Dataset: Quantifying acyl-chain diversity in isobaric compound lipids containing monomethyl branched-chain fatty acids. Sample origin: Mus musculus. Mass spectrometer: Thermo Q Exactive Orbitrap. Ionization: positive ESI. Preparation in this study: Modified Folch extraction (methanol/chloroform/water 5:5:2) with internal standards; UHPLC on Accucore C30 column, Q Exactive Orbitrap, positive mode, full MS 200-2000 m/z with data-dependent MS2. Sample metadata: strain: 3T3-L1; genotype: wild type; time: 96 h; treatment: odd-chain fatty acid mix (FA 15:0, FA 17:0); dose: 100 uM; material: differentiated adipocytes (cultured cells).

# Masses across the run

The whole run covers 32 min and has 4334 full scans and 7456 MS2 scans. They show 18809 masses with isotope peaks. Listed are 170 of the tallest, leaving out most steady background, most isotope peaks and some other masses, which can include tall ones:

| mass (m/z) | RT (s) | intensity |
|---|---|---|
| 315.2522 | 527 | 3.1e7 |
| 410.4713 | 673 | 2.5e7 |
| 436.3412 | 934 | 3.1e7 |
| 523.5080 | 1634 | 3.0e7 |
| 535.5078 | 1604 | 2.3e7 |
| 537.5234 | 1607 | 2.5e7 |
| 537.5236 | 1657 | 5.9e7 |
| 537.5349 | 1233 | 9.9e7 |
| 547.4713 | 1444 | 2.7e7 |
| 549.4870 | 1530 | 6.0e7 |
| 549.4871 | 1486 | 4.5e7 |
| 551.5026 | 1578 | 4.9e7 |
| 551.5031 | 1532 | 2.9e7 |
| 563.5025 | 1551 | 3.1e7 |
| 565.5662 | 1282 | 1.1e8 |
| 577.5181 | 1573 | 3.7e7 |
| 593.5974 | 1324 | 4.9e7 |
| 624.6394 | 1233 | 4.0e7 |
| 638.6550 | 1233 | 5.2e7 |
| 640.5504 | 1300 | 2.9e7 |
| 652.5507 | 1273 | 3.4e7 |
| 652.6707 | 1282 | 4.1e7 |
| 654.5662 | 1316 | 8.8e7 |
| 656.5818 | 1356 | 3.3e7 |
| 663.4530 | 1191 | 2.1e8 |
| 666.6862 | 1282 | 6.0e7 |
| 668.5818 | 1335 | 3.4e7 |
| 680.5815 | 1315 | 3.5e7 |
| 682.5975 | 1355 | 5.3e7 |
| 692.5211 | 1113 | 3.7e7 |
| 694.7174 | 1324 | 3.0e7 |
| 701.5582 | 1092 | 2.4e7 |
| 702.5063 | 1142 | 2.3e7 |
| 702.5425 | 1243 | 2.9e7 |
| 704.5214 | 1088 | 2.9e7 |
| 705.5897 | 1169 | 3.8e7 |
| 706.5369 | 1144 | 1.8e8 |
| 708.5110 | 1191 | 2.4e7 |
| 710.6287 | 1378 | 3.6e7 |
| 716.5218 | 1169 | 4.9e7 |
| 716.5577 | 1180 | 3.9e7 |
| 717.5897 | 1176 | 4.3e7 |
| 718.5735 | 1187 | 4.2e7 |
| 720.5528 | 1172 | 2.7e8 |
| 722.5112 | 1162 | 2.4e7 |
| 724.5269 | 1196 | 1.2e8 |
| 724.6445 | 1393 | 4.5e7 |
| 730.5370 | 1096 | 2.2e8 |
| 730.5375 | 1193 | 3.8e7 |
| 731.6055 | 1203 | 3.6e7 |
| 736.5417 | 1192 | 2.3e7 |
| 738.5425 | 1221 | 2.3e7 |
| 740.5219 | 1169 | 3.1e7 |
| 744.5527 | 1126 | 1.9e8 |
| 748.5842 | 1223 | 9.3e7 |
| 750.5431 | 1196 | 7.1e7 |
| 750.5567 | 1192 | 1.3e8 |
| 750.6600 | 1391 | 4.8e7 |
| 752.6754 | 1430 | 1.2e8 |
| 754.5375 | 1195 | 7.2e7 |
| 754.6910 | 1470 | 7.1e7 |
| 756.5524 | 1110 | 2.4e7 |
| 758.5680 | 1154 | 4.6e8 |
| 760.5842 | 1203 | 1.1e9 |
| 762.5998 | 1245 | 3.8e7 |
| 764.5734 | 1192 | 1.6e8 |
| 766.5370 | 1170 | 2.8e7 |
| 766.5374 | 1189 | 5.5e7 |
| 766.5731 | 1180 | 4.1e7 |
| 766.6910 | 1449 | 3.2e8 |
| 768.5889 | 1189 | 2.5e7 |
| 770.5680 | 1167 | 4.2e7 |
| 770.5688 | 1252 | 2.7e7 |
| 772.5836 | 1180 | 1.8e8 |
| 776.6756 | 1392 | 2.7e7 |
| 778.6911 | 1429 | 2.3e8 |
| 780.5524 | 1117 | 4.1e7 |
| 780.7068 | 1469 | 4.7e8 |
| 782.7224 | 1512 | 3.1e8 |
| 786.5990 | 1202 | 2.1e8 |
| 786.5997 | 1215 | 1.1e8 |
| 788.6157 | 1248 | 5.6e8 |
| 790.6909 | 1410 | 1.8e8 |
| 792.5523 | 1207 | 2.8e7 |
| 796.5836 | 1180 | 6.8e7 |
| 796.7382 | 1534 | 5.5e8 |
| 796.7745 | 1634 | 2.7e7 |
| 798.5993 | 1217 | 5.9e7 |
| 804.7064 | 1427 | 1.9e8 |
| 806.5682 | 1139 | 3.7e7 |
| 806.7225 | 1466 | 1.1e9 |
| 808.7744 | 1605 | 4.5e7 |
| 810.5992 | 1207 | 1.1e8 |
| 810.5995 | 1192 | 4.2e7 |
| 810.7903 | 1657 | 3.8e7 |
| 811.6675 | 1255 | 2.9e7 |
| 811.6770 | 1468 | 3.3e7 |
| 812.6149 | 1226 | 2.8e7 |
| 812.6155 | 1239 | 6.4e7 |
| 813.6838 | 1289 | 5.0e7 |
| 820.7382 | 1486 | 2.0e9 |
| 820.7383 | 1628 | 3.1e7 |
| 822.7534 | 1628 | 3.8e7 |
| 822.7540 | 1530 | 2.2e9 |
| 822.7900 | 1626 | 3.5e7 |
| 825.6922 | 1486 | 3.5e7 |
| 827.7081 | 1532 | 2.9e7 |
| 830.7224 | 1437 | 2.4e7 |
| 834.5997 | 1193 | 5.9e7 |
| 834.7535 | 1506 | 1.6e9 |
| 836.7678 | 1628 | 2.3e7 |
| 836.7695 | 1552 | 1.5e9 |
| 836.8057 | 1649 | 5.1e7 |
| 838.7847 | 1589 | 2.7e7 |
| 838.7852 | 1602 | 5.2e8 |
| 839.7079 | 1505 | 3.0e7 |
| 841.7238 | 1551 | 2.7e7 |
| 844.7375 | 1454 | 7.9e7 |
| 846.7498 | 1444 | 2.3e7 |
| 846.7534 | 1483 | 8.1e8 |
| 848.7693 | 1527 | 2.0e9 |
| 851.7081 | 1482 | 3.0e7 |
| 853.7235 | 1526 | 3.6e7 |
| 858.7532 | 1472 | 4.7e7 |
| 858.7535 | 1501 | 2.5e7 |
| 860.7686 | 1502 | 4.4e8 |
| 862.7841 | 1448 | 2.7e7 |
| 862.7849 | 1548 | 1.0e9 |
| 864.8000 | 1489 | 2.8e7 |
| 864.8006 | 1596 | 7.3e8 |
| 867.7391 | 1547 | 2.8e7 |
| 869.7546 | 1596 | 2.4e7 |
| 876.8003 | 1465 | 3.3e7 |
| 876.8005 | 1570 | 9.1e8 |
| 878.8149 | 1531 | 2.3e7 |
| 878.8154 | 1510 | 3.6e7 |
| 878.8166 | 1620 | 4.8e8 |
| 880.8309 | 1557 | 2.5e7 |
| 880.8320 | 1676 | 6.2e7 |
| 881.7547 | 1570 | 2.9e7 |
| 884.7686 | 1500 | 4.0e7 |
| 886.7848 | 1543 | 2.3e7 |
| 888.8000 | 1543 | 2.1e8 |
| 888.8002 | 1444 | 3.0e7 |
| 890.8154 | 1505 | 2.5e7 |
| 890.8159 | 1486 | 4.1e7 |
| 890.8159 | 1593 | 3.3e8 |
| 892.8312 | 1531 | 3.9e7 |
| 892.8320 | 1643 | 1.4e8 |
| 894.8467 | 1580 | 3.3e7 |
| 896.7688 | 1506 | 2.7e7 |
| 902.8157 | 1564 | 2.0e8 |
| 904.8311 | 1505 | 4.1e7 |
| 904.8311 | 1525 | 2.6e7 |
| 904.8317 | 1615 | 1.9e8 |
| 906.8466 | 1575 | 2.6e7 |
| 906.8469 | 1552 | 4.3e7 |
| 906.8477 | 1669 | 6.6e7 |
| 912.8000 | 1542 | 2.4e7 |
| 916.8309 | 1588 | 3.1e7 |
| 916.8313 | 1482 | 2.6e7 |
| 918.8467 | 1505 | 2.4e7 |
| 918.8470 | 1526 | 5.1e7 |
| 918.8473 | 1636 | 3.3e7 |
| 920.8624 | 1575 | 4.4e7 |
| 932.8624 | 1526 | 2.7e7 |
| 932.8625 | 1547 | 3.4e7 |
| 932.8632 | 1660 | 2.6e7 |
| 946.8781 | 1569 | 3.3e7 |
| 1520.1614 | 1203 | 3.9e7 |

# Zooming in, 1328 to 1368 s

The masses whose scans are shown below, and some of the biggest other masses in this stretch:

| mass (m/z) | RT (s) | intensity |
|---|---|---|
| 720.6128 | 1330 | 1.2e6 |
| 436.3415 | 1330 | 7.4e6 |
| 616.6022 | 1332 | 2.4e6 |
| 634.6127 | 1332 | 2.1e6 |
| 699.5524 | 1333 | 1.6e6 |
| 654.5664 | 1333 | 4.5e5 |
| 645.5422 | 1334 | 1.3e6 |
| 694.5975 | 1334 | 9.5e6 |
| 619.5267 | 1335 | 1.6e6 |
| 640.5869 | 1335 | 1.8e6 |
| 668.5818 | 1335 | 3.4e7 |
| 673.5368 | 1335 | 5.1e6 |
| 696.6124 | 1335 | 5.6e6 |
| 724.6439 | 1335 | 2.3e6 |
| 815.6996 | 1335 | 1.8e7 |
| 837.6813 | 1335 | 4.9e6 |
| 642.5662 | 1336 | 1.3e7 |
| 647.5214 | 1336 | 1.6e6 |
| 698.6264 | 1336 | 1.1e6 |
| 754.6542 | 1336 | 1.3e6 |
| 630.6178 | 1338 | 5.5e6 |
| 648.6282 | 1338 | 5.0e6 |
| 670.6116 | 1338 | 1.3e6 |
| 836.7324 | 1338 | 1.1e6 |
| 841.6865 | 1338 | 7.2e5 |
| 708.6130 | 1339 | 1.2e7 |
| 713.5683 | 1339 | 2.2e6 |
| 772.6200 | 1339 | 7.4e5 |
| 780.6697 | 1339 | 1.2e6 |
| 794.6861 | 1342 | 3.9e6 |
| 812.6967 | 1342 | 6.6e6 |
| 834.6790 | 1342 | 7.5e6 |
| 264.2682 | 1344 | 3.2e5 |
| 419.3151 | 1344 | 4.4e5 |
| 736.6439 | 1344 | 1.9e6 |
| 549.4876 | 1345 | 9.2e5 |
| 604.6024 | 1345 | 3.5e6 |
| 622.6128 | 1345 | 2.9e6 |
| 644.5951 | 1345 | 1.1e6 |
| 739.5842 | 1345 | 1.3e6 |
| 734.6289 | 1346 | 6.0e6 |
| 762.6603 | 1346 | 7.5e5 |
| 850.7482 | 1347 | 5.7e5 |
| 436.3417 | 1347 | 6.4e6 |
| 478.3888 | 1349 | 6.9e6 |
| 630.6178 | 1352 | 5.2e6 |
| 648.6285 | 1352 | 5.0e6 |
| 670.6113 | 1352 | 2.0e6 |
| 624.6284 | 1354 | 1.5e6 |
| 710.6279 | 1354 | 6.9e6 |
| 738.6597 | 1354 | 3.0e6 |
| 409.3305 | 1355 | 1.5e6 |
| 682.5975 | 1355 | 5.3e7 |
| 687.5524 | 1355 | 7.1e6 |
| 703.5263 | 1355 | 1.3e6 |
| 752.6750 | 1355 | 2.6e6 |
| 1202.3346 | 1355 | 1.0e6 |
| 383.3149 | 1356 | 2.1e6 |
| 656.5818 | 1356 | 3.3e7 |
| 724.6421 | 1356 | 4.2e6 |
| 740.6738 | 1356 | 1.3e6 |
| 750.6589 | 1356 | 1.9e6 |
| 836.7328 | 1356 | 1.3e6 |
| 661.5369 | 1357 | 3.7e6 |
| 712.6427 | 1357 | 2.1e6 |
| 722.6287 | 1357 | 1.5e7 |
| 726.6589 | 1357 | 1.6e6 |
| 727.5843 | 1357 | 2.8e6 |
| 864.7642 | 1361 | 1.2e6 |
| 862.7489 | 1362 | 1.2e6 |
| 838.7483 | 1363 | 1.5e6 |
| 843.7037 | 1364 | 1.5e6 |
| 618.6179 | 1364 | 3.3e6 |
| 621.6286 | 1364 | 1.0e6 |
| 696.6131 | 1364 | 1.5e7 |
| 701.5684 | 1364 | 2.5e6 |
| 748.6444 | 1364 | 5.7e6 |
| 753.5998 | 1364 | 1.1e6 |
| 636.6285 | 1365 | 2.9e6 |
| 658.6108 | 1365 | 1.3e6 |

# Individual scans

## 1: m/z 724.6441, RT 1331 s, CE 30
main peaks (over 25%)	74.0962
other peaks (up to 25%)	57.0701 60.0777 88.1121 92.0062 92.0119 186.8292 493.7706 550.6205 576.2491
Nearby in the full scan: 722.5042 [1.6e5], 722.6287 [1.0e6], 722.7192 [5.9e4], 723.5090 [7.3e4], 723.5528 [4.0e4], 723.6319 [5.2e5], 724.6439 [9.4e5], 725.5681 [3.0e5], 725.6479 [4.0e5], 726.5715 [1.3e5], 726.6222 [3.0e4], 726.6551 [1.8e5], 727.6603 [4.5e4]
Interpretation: Small ions: 88.1121 C5H14N+, 74.0962 C4H12N+, 57.0701 C4H9+. Formula candidates: C44H86NO6+ 0.89. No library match.

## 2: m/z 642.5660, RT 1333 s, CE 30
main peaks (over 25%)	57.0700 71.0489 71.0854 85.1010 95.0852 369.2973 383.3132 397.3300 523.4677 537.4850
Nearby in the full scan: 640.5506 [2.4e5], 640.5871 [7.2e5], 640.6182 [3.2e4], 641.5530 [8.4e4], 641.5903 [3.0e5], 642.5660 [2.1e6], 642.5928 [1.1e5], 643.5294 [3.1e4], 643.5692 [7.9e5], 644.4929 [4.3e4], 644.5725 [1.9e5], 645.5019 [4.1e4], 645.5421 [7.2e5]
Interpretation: The ion is C38H76NO6+.
Annotated peaks:
57.0700 = C4H9+
71.0489 = C4H7O+
71.0854 = C5H11+
85.1010 = C6H13+
95.0852 = C7H11+
397.3300 = C24H45O4+
537.4850 = C34H65O4+

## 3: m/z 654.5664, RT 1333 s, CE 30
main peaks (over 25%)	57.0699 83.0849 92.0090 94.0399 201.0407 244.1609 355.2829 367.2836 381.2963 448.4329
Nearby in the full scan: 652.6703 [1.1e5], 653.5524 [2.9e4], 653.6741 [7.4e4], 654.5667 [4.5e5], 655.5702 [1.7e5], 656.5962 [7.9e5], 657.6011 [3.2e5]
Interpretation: Best ion formula, uncertain: C39H76NO6+.

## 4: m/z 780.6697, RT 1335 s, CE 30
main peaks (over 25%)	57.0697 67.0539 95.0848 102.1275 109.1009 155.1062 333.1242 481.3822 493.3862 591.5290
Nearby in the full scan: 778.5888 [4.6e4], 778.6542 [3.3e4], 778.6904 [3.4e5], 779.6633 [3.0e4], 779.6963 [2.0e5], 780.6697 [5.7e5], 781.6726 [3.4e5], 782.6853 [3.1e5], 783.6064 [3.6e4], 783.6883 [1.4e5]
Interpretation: Probably HexCer 41:1;O2, C47H91NO8, as [M+H-H2O]+. A better scan would help confirm this.
Annotated peaks:
57.0697 = C4H9+
67.0539 = C5H7+
95.0848 = C7H11+
102.1275 = C6H16N+
109.1009 = C8H13+
155.1062 = C9H15O2+
493.3862 = C30H53O5+

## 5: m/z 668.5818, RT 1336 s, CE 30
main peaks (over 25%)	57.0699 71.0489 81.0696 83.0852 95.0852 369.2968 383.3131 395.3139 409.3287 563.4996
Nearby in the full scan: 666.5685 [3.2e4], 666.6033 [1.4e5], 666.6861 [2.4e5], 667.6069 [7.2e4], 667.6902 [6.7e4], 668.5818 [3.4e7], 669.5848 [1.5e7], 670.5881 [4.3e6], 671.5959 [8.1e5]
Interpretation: Likely formula C40H74O6 ([M+NH4]+, ion C40H78NO6+). Class: Glycerolipids.
Annotated peaks:
57.0699 = C4H9+
71.0489 = C4H7O+
81.0696 = C6H9+
83.0852 = C6H11+
95.0852 = C7H11+
395.3139 = C24H43O4+

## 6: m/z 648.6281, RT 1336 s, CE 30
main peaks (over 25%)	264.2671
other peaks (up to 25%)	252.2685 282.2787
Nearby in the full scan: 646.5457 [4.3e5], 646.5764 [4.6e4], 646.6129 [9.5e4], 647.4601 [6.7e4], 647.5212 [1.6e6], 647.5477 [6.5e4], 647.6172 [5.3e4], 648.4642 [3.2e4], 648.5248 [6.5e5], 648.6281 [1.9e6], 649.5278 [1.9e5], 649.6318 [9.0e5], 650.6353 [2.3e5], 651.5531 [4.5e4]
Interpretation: Fragments are those of a ceramide. Mass fits Cer 18:1;O2/24:1, C42H81NO3, as [M+H]+.
Annotated peaks:
252.2685 = C17H34N+
264.2671 = C18H34N+
282.2787 = C18H36NO+

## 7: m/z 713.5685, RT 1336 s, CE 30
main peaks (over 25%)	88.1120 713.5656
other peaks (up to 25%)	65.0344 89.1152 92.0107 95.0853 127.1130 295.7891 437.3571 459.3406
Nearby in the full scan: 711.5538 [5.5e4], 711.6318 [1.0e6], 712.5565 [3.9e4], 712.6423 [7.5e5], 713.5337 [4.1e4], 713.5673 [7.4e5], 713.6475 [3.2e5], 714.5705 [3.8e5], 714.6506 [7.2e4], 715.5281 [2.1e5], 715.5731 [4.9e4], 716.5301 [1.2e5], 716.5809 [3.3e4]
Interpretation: The ion is C43H78NaO6+. This ion alone may not settle the call.

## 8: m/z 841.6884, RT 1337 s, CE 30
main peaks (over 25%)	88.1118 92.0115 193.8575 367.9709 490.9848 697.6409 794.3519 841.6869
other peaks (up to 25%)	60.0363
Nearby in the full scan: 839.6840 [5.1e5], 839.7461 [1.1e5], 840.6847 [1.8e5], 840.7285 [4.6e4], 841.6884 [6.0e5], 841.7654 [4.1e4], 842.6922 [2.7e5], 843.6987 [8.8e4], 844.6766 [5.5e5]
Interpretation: Best ion formula, uncertain: C51H94NaO7+. This ion alone may not settle the call.

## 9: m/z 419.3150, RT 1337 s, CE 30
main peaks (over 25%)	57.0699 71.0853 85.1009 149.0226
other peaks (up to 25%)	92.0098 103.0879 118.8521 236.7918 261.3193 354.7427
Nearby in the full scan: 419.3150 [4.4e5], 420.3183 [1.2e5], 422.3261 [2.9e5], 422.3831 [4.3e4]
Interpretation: Likely formula C26H42O4 ([M+H]+, ion C26H43O4+). Class: Benzene and substituted derivatives.
Annotated peaks:
57.0699 = C4H9+
71.0853 = C5H11+
85.1009 = C6H13+
149.0226 = C8H5O3+

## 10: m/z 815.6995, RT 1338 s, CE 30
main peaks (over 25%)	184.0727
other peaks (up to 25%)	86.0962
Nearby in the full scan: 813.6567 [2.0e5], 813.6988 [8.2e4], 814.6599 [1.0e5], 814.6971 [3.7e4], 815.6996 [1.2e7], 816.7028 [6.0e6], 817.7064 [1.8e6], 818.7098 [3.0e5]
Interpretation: Lipid: SM 42:1;O2 (C47H95N2O6P, [M+H]+).
Annotated peaks:
86.0962 = C5H12N+
184.0727 = C5H15NO4P+

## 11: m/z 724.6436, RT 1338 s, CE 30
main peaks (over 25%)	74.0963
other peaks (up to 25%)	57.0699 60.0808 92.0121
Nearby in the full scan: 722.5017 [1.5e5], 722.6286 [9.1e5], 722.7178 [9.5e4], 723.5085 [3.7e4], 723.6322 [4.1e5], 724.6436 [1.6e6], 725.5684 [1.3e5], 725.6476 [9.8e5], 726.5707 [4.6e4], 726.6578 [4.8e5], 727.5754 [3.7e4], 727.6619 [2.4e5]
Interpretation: Best ion formula, uncertain: C44H86NO6+. A better scan would help confirm this.
Annotated peaks:
57.0699 = C4H9+
60.0808 = C3H10N+
74.0963 = C4H12N+

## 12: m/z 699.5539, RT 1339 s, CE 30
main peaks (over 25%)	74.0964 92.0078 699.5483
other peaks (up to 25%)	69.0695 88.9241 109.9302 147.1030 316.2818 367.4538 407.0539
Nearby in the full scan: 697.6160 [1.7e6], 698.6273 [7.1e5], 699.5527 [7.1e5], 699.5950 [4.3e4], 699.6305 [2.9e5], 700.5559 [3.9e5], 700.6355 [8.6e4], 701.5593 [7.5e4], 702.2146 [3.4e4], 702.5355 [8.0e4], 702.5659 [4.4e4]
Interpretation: The ion is C42H76NaO6+. This ion alone may not settle the call. Some main peaks are unassigned, so the spectrum may be mixed.

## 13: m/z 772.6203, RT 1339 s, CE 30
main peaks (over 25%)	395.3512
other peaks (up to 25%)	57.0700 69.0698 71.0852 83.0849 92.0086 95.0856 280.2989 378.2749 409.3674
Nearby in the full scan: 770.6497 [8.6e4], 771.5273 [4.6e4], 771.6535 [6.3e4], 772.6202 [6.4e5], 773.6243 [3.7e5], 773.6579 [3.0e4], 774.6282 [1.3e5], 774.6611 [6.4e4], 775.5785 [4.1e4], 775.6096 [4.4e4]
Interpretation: Likely formula C44H86NO7P ([M+H]+, ion C44H87NO7P+). Class: Glycerophospholipids.
Annotated peaks:
57.0700 = C4H9+
69.0698 = C5H9+
71.0852 = C5H11+
83.0849 = C6H11+
95.0856 = C7H11+
280.2989 = C19H38N+
378.2749 = C19H41NO4P+
395.3512 = C25H47O3+
409.3674 = C26H49O3+

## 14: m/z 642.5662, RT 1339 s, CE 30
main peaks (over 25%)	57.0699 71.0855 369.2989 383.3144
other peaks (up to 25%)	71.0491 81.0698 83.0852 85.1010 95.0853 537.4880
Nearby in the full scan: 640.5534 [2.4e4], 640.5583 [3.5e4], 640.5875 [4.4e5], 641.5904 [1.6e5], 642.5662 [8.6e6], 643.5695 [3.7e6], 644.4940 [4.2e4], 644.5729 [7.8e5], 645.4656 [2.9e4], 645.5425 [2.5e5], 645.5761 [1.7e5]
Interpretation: Likely formula C38H72O6 ([M+NH4]+, ion C38H76NO6+). Class: Glycerolipids.
Annotated peaks:
57.0699 = C4H9+
71.0491 = C4H7O+
71.0855 = C5H11+
81.0698 = C6H9+
83.0852 = C6H11+
85.1010 = C6H13+
95.0853 = C7H11+
369.2989 = C22H41O4+
383.3144 = C23H43O4+
537.4880 = C34H65O4+

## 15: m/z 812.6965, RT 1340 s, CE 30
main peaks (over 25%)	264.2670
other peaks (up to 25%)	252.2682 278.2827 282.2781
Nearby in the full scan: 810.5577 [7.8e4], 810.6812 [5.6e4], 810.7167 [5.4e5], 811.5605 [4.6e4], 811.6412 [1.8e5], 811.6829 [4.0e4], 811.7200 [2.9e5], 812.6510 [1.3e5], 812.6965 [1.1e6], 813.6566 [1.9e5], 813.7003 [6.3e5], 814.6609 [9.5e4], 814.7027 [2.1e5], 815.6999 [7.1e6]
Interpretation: Lipid: HexCer 18:1;O2/24:0 (C48H93NO8, [M+H]+).
Annotated peaks:
252.2682 = C17H34N+
264.2670 = C18H34N+
278.2827 = C19H36N+
282.2781 = C18H36NO+

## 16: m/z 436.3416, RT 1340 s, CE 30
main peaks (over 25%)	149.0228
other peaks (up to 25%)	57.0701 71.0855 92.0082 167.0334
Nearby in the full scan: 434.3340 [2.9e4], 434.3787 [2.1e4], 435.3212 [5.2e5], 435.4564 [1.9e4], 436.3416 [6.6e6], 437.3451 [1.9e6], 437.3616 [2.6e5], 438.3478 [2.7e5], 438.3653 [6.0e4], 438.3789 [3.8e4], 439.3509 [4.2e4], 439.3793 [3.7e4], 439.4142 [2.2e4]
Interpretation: Likely formula C26H42O4 ([M+NH4]+, ion C26H46NO4+). Class: Benzene and substituted derivatives.
Annotated peaks:
57.0701 = C4H9+
71.0855 = C5H11+
149.0228 = C8H5O3+
167.0334 = C8H7O4+
Structure candidates for C26H42O4 [M+NH4]+, most likely first:
0.11 Dinonyl phthalate, CCCCCCCCCOC(=O)c1ccccc1C(=O)OCCCCCCCCC
0.05 Octyl decyl phthalate, CCCCCCCCCCOC(=O)c1ccccc1C(=O)OCCCCCCCC
0.04 1-O-heptyl 2-O-undecyl benzene-1,2-dicarboxylate, CCCCCCCCCCCOC(=O)c1ccccc1C(=O)OCCCCCCC
0.03 bis(2-ethylheptyl) benzene-1,2-dicarboxylate, CCCCCC(CC)COC(=O)c1ccccc1C(=O)OCC(CC)CCCCC
0.77 none of these

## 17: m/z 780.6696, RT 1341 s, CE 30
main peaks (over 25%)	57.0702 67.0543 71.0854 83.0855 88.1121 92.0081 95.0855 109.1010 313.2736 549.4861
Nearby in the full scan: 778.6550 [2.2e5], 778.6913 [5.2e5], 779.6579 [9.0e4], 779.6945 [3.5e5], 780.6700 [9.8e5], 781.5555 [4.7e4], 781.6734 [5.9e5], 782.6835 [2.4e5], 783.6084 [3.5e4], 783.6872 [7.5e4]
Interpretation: Best ion formula, uncertain: C47H90NO7+. This ion alone may not settle the call.
Annotated peaks:
57.0702 = C4H9+
67.0543 = C5H7+
71.0854 = C5H11+
83.0855 = C6H11+
88.1121 = C5H14N+
95.0855 = C7H11+
109.1010 = C8H13+
313.2736 = C19H37O3+
549.4861 = C35H65O4+

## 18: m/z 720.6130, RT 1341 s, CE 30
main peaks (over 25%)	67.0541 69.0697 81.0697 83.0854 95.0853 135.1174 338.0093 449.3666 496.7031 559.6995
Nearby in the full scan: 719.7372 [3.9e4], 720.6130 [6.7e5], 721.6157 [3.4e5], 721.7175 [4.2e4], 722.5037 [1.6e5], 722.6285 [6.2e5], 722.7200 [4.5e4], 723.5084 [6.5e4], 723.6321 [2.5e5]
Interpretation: Best ion formula, uncertain: C44H82NO6+.
Annotated peaks:
67.0541 = C5H7+
69.0697 = C5H9+
81.0697 = C6H9+
83.0854 = C6H11+
95.0853 = C7H11+
135.1174 = C10H15+

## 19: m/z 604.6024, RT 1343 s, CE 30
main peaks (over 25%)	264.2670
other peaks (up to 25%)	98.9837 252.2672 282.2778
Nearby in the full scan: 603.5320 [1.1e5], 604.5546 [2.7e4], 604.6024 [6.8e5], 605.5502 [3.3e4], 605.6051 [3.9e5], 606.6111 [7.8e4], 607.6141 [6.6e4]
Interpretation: The fragments point to ceramide: Cer 18:1;O2/22:0, C40H79NO3, [M+H-H2O]+.
Annotated peaks:
252.2672 = C17H34N+
264.2670 = C18H34N+
282.2778 = C18H36NO+

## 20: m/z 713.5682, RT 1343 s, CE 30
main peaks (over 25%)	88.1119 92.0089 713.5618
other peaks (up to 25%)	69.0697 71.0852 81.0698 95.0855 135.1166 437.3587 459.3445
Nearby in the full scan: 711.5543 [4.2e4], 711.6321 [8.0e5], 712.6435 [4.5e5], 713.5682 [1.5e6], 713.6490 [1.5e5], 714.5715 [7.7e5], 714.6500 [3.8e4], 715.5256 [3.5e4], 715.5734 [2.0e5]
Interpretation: Small ions: 135.1166 C10H15+, 95.0855 C7H11+, 88.1119 C5H14N+, 81.0698 C6H9+, 71.0852 C5H11+, 69.0697 C5H9+. Formula: undetermined. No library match.

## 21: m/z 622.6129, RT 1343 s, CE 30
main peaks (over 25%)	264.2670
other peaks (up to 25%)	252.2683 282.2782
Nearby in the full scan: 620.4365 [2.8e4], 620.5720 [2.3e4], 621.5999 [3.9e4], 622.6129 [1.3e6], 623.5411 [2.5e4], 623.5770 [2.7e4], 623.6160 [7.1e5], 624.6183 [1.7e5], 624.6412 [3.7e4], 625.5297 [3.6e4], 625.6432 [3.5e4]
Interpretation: Fragments are those of a ceramide. Mass fits Cer 18:1;O2/22:0, C40H79NO3, as [M+H]+. Double-bond positions are not determined.
Annotated peaks:
252.2683 = C17H34N+
264.2670 = C18H34N+
282.2782 = C18H36NO+

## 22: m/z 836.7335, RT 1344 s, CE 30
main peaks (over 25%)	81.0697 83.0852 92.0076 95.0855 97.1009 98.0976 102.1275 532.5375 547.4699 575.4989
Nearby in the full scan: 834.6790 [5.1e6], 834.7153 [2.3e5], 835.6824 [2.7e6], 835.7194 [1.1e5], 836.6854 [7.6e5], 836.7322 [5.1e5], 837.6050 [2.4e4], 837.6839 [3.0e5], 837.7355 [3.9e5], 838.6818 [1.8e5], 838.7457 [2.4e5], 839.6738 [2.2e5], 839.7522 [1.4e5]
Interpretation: Best ion formula, uncertain: C51H98NO7+. A better scan would help confirm this. The spectrum may be mixed.
Annotated peaks:
81.0697 = C6H9+
83.0852 = C6H11+
95.0855 = C7H11+
97.1009 = C7H13+
547.4699 = C35H63O4+

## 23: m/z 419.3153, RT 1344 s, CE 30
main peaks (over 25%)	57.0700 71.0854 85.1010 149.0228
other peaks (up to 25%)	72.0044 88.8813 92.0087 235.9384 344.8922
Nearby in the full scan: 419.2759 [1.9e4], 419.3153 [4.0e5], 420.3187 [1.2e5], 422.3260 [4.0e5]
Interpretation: Likely formula C26H42O4 ([M+H]+, ion C26H43O4+). Class: Benzene and substituted derivatives.
Annotated peaks:
57.0700 = C4H9+
71.0854 = C5H11+
85.1010 = C6H13+
149.0228 = C8H5O3+

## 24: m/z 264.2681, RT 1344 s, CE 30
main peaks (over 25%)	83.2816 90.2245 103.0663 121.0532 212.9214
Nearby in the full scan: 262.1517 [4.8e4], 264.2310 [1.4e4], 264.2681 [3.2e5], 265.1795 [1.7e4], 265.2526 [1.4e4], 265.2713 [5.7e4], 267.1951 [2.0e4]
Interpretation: The ion is C18H34N+. May be an in-source fragment. Some main peaks are unassigned, so the spectrum may be mixed.

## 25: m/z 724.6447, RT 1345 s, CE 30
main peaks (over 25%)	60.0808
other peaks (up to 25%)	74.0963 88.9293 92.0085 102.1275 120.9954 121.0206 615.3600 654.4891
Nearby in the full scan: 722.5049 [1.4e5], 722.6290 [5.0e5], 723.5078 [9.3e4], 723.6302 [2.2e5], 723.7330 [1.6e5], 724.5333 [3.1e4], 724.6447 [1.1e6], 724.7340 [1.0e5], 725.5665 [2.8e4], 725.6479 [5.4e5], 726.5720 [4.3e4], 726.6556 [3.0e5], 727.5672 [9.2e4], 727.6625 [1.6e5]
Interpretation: Best ion formula, uncertain: C44H86NO6+.
Annotated peaks:
60.0808 = C3H10N+
74.0963 = C4H12N+
102.1275 = C6H16N+

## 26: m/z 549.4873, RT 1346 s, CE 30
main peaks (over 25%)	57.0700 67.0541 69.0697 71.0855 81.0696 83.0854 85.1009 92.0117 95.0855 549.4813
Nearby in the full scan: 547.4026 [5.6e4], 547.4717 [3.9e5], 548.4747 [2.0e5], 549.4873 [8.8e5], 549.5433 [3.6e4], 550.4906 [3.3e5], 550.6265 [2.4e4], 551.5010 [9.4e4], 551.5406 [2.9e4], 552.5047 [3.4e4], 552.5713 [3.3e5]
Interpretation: Small ions: 95.0855 C7H11+, 85.1009 C6H13+, 83.0854 C6H11+, 81.0696 C6H9+, 71.0855 C5H11+, 69.0697 C5H9+, 67.0541 C5H7+, 57.0700 C4H9+. Formula: undetermined. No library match.

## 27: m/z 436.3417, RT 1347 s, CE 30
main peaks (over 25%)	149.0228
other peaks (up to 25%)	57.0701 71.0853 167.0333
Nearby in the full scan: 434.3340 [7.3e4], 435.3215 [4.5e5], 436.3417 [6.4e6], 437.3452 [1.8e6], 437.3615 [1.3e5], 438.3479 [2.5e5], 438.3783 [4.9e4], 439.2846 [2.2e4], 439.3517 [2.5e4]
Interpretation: Likely formula C26H42O4 ([M+NH4]+, ion C26H46NO4+). Class: Benzene and substituted derivatives.
Annotated peaks:
57.0701 = C4H9+
71.0853 = C5H11+
149.0228 = C8H5O3+
167.0333 = C8H7O4+
Structure candidates for C26H42O4 [M+NH4]+, most likely first:
0.11 Dinonyl phthalate, CCCCCCCCCOC(=O)c1ccccc1C(=O)OCCCCCCCCC
0.05 Octyl decyl phthalate, CCCCCCCCCCOC(=O)c1ccccc1C(=O)OCCCCCCCC
0.04 1-O-heptyl 2-O-undecyl benzene-1,2-dicarboxylate, CCCCCCCCCCCOC(=O)c1ccccc1C(=O)OCCCCCCC
0.03 bis(2-ethylheptyl) benzene-1,2-dicarboxylate, CCCCCC(CC)COC(=O)c1ccccc1C(=O)OCC(CC)CCCCC
0.77 none of these

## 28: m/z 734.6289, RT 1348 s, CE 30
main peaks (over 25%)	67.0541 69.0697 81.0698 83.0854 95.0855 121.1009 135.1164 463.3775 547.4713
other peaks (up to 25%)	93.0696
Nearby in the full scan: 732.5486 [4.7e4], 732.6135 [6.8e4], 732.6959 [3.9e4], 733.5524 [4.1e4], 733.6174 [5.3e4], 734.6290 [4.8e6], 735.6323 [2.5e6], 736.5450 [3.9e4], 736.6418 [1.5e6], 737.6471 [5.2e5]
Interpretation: Lipid: TG 42:3 (C45H80O6, [M+NH4]+).
Annotated peaks:
67.0541 = C5H7+
69.0697 = C5H9+
81.0698 = C6H9+
83.0854 = C6H11+
93.0696 = C7H9+
95.0855 = C7H11+
121.1009 = C9H13+
135.1164 = C10H15+
463.3775 = C29H51O4+
547.4713 = C35H63O4+

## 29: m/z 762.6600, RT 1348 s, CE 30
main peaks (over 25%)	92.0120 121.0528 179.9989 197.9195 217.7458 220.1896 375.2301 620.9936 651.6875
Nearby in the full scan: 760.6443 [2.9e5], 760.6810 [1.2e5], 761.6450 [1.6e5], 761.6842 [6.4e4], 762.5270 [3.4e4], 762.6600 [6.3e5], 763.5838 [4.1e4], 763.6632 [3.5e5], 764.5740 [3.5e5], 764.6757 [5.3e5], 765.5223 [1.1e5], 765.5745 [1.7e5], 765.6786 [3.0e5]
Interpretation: Best ion formula, uncertain: C47H88NO6+. Some main peaks are unassigned, so the spectrum may be mixed.

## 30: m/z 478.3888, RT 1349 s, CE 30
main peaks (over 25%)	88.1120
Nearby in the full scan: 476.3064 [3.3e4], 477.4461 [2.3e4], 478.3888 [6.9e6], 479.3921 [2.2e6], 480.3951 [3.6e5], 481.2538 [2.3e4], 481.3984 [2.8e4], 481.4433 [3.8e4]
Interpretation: Best ion formula, uncertain: C29H52NO4+.
Annotated peaks:
88.1120 = C5H14N+

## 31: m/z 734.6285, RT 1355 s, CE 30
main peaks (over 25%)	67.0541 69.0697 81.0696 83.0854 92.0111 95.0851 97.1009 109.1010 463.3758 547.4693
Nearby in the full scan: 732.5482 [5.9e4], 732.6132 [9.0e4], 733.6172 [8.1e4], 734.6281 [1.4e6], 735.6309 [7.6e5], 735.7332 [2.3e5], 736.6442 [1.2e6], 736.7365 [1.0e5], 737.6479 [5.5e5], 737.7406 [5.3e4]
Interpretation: Likely formula C45H80O6 ([M+NH4]+, ion C45H84NO6+). Class: Glycerolipids.
Annotated peaks:
67.0541 = C5H7+
69.0697 = C5H9+
81.0696 = C6H9+
83.0854 = C6H11+
95.0851 = C7H11+
97.1009 = C7H13+
109.1010 = C8H13+
463.3758 = C29H51O4+
547.4693 = C35H63O4+

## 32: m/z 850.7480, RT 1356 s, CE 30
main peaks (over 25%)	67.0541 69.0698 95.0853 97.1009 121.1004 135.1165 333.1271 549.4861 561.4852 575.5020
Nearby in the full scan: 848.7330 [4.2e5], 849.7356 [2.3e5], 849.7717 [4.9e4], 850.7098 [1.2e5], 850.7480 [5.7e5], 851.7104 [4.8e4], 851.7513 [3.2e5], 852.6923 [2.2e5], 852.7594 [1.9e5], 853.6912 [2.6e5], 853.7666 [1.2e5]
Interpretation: Tentatively the lipid HexCer 46:1;O2 (C52H101NO8, [M+H-H2O]+). A better scan would help confirm this.
Annotated peaks:
67.0541 = C5H7+
69.0698 = C5H9+
95.0853 = C7H11+
97.1009 = C7H13+
121.1004 = C9H13+
135.1165 = C10H15+
549.4861 = C35H65O4+
561.4852 = C36H65O4+
575.5020 = C37H67O4+

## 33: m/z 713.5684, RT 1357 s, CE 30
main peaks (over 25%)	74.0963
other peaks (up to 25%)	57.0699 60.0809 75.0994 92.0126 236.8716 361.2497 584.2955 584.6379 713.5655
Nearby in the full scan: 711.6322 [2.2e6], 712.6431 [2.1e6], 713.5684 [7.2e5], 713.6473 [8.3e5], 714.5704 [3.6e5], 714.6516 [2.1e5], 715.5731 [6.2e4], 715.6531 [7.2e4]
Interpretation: The ion is C43H78NaO6+. This ion alone may not settle the call. Some main peaks are unassigned, so the spectrum may be mixed. The spectrum may be mixed.

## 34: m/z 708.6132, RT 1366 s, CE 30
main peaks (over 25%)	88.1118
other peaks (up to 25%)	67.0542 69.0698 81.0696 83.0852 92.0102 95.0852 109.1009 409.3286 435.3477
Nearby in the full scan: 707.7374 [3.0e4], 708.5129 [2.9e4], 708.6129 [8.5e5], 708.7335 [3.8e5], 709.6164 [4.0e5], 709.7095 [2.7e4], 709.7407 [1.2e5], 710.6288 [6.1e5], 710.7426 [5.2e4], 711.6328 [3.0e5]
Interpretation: The ion is C43H82NO6+. Class: Glycerolipids.
Annotated peaks:
67.0542 = C5H7+
69.0698 = C5H9+
81.0696 = C6H9+
83.0852 = C6H11+
95.0852 = C7H11+
109.1009 = C8H13+

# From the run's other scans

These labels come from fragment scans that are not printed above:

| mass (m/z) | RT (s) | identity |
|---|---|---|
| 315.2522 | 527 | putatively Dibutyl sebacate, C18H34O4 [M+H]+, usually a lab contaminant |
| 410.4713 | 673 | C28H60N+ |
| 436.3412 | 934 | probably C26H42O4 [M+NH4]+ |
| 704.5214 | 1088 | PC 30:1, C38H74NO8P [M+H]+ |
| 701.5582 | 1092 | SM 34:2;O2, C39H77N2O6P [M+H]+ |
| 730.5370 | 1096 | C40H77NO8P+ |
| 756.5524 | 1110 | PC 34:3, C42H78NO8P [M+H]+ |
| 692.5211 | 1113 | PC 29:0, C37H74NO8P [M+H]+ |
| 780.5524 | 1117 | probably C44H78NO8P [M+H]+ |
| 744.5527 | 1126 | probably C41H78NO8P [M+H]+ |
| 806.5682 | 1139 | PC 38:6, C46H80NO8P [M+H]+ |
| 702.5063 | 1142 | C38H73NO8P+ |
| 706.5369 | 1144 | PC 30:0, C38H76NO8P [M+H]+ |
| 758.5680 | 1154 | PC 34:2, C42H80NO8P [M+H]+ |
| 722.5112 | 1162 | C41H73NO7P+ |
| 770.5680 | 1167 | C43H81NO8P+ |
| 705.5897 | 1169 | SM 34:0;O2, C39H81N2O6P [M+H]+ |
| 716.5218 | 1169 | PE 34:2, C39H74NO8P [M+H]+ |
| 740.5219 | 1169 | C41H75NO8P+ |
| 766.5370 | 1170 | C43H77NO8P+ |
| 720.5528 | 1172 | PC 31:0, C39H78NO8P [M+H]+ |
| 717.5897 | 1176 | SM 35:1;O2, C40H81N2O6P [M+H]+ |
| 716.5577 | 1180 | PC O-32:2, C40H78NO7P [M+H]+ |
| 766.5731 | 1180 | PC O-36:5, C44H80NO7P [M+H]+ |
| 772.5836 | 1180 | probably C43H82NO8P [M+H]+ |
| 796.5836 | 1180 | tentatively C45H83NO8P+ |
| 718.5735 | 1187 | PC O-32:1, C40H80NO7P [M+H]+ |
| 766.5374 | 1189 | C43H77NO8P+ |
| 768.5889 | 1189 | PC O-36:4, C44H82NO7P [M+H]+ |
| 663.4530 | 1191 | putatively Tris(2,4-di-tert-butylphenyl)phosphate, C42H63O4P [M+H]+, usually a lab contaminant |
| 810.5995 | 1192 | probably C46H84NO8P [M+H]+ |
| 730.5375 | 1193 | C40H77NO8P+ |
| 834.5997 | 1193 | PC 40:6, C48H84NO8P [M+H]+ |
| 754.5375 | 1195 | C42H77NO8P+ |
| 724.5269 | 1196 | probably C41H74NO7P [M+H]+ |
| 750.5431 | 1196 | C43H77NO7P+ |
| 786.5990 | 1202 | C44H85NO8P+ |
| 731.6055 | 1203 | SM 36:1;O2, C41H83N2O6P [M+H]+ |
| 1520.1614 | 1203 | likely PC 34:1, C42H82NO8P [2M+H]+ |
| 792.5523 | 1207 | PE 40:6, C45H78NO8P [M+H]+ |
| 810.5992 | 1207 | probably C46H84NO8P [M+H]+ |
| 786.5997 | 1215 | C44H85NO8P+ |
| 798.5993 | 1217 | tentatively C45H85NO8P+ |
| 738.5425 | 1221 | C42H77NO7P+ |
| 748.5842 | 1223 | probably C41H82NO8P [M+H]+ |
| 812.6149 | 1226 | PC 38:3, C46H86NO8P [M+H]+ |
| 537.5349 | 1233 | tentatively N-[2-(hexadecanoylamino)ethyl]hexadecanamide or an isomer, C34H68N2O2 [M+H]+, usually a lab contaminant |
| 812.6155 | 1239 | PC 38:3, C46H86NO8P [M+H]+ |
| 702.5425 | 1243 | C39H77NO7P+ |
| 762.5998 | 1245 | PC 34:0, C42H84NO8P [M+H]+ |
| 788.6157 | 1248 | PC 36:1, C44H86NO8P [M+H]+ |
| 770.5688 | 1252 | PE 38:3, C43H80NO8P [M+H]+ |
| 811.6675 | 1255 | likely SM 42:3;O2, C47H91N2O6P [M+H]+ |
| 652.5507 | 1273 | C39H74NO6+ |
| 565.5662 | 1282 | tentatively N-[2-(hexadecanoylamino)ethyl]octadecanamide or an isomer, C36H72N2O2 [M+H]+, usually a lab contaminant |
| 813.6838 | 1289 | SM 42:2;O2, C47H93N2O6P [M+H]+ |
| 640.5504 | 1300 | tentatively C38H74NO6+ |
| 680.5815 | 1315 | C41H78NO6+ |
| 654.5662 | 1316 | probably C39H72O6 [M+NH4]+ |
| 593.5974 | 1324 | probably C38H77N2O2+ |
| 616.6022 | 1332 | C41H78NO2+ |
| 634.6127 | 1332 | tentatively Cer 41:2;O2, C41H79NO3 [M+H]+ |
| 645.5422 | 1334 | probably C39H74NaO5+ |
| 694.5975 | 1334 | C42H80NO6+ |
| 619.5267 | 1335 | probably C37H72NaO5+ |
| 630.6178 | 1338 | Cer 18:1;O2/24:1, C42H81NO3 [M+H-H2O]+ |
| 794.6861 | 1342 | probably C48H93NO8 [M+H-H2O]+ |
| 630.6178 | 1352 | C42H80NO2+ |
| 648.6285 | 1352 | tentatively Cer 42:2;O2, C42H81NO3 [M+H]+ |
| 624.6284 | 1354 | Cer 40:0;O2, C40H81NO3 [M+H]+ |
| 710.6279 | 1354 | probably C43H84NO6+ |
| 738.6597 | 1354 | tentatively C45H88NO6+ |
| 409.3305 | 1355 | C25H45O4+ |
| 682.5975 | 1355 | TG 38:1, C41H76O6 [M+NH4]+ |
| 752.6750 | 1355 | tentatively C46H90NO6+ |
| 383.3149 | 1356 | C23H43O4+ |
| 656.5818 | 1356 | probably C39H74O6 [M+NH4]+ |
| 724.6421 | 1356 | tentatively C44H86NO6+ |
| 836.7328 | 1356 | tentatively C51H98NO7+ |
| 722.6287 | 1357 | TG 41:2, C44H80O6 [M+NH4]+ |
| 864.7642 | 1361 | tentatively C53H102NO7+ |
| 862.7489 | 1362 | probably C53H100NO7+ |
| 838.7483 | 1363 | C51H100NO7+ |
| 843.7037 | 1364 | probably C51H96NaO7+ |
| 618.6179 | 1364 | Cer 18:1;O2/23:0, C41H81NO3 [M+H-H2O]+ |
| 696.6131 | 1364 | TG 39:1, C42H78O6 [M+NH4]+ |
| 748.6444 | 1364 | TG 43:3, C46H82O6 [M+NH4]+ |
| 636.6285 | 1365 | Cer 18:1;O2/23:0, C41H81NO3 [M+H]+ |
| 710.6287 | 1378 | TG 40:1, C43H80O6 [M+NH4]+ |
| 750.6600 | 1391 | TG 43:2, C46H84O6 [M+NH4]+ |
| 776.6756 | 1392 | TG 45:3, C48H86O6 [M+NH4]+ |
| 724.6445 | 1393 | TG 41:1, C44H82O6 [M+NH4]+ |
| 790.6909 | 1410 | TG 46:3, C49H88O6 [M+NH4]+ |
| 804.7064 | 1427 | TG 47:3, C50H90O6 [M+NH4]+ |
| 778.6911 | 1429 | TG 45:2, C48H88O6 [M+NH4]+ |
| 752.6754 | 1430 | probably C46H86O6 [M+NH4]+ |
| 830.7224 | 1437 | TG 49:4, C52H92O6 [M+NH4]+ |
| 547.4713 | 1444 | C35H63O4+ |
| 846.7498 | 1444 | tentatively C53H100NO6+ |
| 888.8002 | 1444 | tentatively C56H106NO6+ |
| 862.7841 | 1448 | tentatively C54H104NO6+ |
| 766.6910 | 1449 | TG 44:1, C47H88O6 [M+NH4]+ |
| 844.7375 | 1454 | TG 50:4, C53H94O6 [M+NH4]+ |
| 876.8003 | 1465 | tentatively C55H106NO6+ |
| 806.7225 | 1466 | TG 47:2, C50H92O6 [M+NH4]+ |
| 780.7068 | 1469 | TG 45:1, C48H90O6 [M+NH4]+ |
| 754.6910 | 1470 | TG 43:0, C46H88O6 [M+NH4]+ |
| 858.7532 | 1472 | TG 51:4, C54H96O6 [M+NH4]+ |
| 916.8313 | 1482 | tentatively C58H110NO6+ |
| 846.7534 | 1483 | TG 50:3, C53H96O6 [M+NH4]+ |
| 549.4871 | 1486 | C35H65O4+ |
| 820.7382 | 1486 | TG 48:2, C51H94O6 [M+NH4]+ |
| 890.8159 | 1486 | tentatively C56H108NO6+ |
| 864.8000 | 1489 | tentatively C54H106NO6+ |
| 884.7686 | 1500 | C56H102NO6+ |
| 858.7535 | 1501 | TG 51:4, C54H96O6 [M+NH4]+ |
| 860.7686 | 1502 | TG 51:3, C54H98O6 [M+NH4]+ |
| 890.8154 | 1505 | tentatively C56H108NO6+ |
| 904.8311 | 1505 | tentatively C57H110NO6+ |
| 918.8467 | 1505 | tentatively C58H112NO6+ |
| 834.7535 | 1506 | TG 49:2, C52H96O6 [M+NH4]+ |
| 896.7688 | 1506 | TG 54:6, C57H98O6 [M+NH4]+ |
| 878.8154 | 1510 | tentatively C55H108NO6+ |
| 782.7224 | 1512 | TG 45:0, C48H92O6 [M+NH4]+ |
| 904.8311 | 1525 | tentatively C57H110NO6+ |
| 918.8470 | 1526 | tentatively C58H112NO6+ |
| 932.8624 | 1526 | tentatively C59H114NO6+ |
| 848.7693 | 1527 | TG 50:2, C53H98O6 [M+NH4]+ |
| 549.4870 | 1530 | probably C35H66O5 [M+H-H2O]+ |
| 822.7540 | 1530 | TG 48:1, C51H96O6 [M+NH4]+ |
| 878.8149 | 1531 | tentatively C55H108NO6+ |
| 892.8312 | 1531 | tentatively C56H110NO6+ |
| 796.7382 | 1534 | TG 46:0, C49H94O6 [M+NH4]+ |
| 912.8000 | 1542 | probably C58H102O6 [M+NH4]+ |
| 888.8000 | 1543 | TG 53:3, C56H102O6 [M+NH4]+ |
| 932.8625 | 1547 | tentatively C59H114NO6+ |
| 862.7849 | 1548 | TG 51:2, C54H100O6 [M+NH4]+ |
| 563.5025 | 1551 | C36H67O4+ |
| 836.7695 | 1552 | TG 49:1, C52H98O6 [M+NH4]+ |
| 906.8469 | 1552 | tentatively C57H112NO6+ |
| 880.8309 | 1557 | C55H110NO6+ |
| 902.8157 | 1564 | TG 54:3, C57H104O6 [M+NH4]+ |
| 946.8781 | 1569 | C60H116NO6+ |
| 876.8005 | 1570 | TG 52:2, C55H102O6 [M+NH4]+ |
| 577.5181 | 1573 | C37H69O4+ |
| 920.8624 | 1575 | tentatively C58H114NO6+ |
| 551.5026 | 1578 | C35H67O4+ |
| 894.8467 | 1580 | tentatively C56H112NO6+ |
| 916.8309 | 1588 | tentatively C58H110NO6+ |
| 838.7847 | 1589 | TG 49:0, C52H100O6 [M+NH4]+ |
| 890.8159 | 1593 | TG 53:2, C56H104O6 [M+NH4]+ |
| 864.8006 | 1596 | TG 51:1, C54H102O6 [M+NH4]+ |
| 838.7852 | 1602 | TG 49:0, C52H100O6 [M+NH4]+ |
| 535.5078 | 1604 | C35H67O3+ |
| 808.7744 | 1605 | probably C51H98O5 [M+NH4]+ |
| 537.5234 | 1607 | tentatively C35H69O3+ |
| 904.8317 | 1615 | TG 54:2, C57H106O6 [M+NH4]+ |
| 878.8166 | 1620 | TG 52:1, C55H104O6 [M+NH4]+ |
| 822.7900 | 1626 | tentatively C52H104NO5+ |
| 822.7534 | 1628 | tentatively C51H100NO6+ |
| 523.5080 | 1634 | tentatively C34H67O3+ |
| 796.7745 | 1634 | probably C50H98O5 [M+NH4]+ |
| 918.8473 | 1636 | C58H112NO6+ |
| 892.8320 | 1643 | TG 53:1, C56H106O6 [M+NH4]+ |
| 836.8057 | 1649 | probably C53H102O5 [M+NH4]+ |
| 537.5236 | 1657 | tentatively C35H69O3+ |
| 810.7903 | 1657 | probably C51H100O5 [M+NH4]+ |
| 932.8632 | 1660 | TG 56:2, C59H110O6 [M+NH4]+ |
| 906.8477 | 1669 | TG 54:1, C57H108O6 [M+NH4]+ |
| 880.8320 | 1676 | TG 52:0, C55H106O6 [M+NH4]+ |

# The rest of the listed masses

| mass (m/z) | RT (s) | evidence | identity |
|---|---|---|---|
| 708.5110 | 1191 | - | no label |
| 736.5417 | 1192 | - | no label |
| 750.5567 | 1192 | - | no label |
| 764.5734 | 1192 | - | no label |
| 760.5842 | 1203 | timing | probably [M+H]+ of the molecule that gives 1520.1614 (likely PC 34:1) |
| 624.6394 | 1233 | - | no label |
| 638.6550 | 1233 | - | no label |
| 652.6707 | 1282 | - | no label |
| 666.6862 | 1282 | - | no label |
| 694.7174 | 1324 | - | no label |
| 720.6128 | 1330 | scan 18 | tentatively C44H82NO6+ |
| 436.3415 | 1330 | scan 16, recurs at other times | probably C26H42O4 [M+NH4]+ (perhaps background, or a peak's tail) |
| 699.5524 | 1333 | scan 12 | probably C42H76NaO6+ (the spectrum may be mixed) |
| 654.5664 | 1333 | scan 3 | tentatively C39H76NO6+ |
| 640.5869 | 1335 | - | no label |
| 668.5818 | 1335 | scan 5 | probably C40H74O6 [M+NH4]+ |
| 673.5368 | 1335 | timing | probably [M+Na]+ of the molecule that gives 668.5818 (C40H74O6) |
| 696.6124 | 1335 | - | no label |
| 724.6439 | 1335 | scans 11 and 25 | tentatively C44H86NO6+ |
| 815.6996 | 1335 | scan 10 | SM 42:1;O2, C47H95N2O6P [M+H]+ |
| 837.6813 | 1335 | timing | probably [M+Na]+ of the molecule that gives 815.6996 (SM 42:1;O2) |
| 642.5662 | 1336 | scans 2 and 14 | probably C38H72O6 [M+NH4]+ |
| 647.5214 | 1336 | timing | probably [M+Na]+ of the molecule that gives 642.5662 (C38H72O6) |
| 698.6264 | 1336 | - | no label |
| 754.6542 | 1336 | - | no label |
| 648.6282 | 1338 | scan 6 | Cer 18:1;O2/24:1, C42H81NO3 [M+H]+ |
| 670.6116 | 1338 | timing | probably [M+Na]+ of the molecule that gives 648.6282 (Cer 18:1;O2/24:1) |
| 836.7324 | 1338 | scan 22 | tentatively C51H98NO7+ (the spectrum may be mixed) |
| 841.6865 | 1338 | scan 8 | tentatively C51H94NaO7+ |
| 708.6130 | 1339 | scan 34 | C43H82NO6+ |
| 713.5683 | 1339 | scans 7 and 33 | probably C43H78NaO6+ |
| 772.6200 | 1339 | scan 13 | probably C44H86NO7P [M+H]+ |
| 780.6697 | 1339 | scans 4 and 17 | likely HexCer 41:1;O2, C47H91NO8 [M+H-H2O]+ |
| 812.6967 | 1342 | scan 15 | HexCer 18:1;O2/24:0, C48H93NO8 [M+H]+ |
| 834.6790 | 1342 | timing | probably [M+Na]+ of the molecule that gives 812.6967 (HexCer 18:1;O2/24:0) |
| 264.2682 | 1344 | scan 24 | probably C18H34N+ (the spectrum may be mixed) |
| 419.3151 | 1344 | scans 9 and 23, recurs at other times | probably C26H42O4 [M+H]+ (perhaps background, or a peak's tail) |
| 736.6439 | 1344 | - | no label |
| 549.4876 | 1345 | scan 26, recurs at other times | no label (perhaps background, or a peak's tail) |
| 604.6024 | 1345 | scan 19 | Cer 18:1;O2/22:0, C40H79NO3 [M+H-H2O]+ |
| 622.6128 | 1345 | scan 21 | Cer 18:1;O2/22:0, C40H79NO3 [M+H]+ |
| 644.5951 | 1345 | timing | probably [M+Na]+ of the molecule that gives 622.6128 (Cer 18:1;O2/22:0) |
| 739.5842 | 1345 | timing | probably [M+Na]+ of the molecule that gives 734.6289 (TG 42:3) |
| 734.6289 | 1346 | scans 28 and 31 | TG 42:3, C45H80O6 [M+NH4]+ |
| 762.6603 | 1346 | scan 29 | tentatively C47H88NO6+ (the spectrum may be mixed) |
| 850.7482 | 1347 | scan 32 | tentatively HexCer 46:1;O2, C52H101NO8 [M+H-H2O]+ |
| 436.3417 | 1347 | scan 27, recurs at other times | probably C26H42O4 [M+NH4]+ (perhaps background, or a peak's tail) |
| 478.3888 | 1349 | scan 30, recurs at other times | tentatively C29H52NO4+ (perhaps background, or a peak's tail) |
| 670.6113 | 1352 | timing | probably [M+Na]+ of the molecule that gives 648.6285 (tentatively Cer 42:2;O2) |
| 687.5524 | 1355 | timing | probably [M+Na]+ of the molecule that gives 682.5975 (TG 38:1) |
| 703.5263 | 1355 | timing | probably [M+K]+ of the molecule that gives 682.5975 (TG 38:1) |
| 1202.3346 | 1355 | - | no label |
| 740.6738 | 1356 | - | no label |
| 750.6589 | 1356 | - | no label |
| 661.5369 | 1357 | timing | probably [M+Na]+ of the molecule that gives 656.5818 (C39H74O6) |
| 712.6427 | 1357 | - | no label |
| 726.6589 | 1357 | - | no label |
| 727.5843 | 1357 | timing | probably [M+Na]+ of the molecule that gives 722.6287 (TG 41:2) |
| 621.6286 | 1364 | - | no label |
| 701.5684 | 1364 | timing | probably [M+Na]+ of the molecule that gives 696.6131 (TG 39:1) |
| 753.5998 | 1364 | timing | probably [M+Na]+ of the molecule that gives 748.6444 (TG 43:3) |
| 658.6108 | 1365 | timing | probably [M+Na]+ of the molecule that gives 636.6285 (Cer 18:1;O2/23:0) |
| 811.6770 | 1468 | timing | probably [M+Na]+ of the molecule that gives 806.7225 (TG 47:2) |
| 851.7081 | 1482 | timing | probably [M+Na]+ of the molecule that gives 846.7534 (TG 50:3) |
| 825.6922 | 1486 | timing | probably [M+Na]+ of the molecule that gives 820.7382 (TG 48:2) |
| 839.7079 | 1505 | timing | probably [M+Na]+ of the molecule that gives 834.7535 (TG 49:2) |
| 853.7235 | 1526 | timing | probably [M+Na]+ of the molecule that gives 848.7693 (TG 50:2) |
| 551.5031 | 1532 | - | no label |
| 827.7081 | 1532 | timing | probably [M+Na]+ of the molecule that gives 822.7540 (TG 48:1) |
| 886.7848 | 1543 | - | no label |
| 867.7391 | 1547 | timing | probably [M+Na]+ of the molecule that gives 862.7849 (TG 51:2) |
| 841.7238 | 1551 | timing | probably [M+Na]+ of the molecule that gives 836.7695 (TG 49:1) |
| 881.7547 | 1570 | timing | probably [M+Na]+ of the molecule that gives 876.8005 (TG 52:2) |
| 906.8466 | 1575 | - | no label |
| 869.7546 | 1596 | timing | probably [M+Na]+ of the molecule that gives 864.8006 (TG 51:1) |
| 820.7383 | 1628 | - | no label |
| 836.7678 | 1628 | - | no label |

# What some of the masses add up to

- At 1203 s, 2 masses probably come from one molecule, likely PC 34:1 (C42H82NO8P): 1520.1614 [2M+H]+ and 760.5842 [M+H]+.
- At 1335 s, 2 masses probably come from one molecule, SM 42:1;O2 (C47H95N2O6P): 815.6996 [M+H]+ and 837.6813 [M+Na]+.
- At 1335 s, 2 masses probably come from one molecule, C40H74O6: 668.5818 [M+NH4]+ and 673.5368 [M+Na]+.
- At 1336 s, 2 masses probably come from one molecule, C38H72O6: 642.5662 [M+NH4]+ and 647.5214 [M+Na]+.
- At 1338 s, 2 masses probably come from one molecule, Cer 18:1;O2/24:1 (C42H81NO3): 648.6282 [M+H]+ and 670.6116 [M+Na]+.
- At 1342 s, 2 masses probably come from one molecule, HexCer 18:1;O2/24:0 (C48H93NO8): 812.6967 [M+H]+ and 834.6790 [M+Na]+.
- At 1345 s, 2 masses probably come from one molecule, Cer 18:1;O2/22:0 (C40H79NO3): 622.6128 [M+H]+ and 644.5951 [M+Na]+.
- At 1346 s, 2 masses probably come from one molecule, TG 42:3 (C45H80O6): 734.6289 [M+NH4]+ and 739.5842 [M+Na]+.
- At 1352 s, 2 masses probably come from one molecule, tentatively Cer 42:2;O2 (C42H81NO3): 648.6285 [M+H]+ and 670.6113 [M+Na]+.
- At 1355 s, 3 masses probably come from one molecule, TG 38:1 (C41H76O6): 682.5975 [M+NH4]+, 687.5524 [M+Na]+ and 703.5263 [M+K]+.
- At 1356 s, 2 masses probably come from one molecule, C39H74O6: 656.5818 [M+NH4]+ and 661.5369 [M+Na]+.
- At 1357 s, 2 masses probably come from one molecule, TG 41:2 (C44H80O6): 722.6287 [M+NH4]+ and 727.5843 [M+Na]+.
- At 1364 s, 2 masses probably come from one molecule, TG 39:1 (C42H78O6): 696.6131 [M+NH4]+ and 701.5684 [M+Na]+.
- At 1364 s, 2 masses probably come from one molecule, TG 43:3 (C46H82O6): 748.6444 [M+NH4]+ and 753.5998 [M+Na]+.
- At 1365 s, 2 masses probably come from one molecule, Cer 18:1;O2/23:0 (C41H81NO3): 636.6285 [M+H]+ and 658.6108 [M+Na]+.
- At 1466 s, 2 masses probably come from one molecule, TG 47:2 (C50H92O6): 806.7225 [M+NH4]+ and 811.6770 [M+Na]+.
- At 1483 s, 2 masses probably come from one molecule, TG 50:3 (C53H96O6): 846.7534 [M+NH4]+ and 851.7081 [M+Na]+.
- At 1486 s, 2 masses probably come from one molecule, TG 48:2 (C51H94O6): 820.7382 [M+NH4]+ and 825.6922 [M+Na]+.
- At 1506 s, 2 masses probably come from one molecule, TG 49:2 (C52H96O6): 834.7535 [M+NH4]+ and 839.7079 [M+Na]+.
- At 1527 s, 2 masses probably come from one molecule, TG 50:2 (C53H98O6): 848.7693 [M+NH4]+ and 853.7235 [M+Na]+.
- At 1530 s, 2 masses probably come from one molecule, TG 48:1 (C51H96O6): 822.7540 [M+NH4]+ and 827.7081 [M+Na]+.
- At 1548 s, 2 masses probably come from one molecule, TG 51:2 (C54H100O6): 862.7849 [M+NH4]+ and 867.7391 [M+Na]+.
- At 1552 s, 2 masses probably come from one molecule, TG 49:1 (C52H98O6): 836.7695 [M+NH4]+ and 841.7238 [M+Na]+.
- At 1570 s, 2 masses probably come from one molecule, TG 52:2 (C55H102O6): 876.8005 [M+NH4]+ and 881.7547 [M+Na]+.
- At 1596 s, 2 masses probably come from one molecule, TG 51:1 (C54H102O6): 864.8006 [M+NH4]+ and 869.7546 [M+Na]+.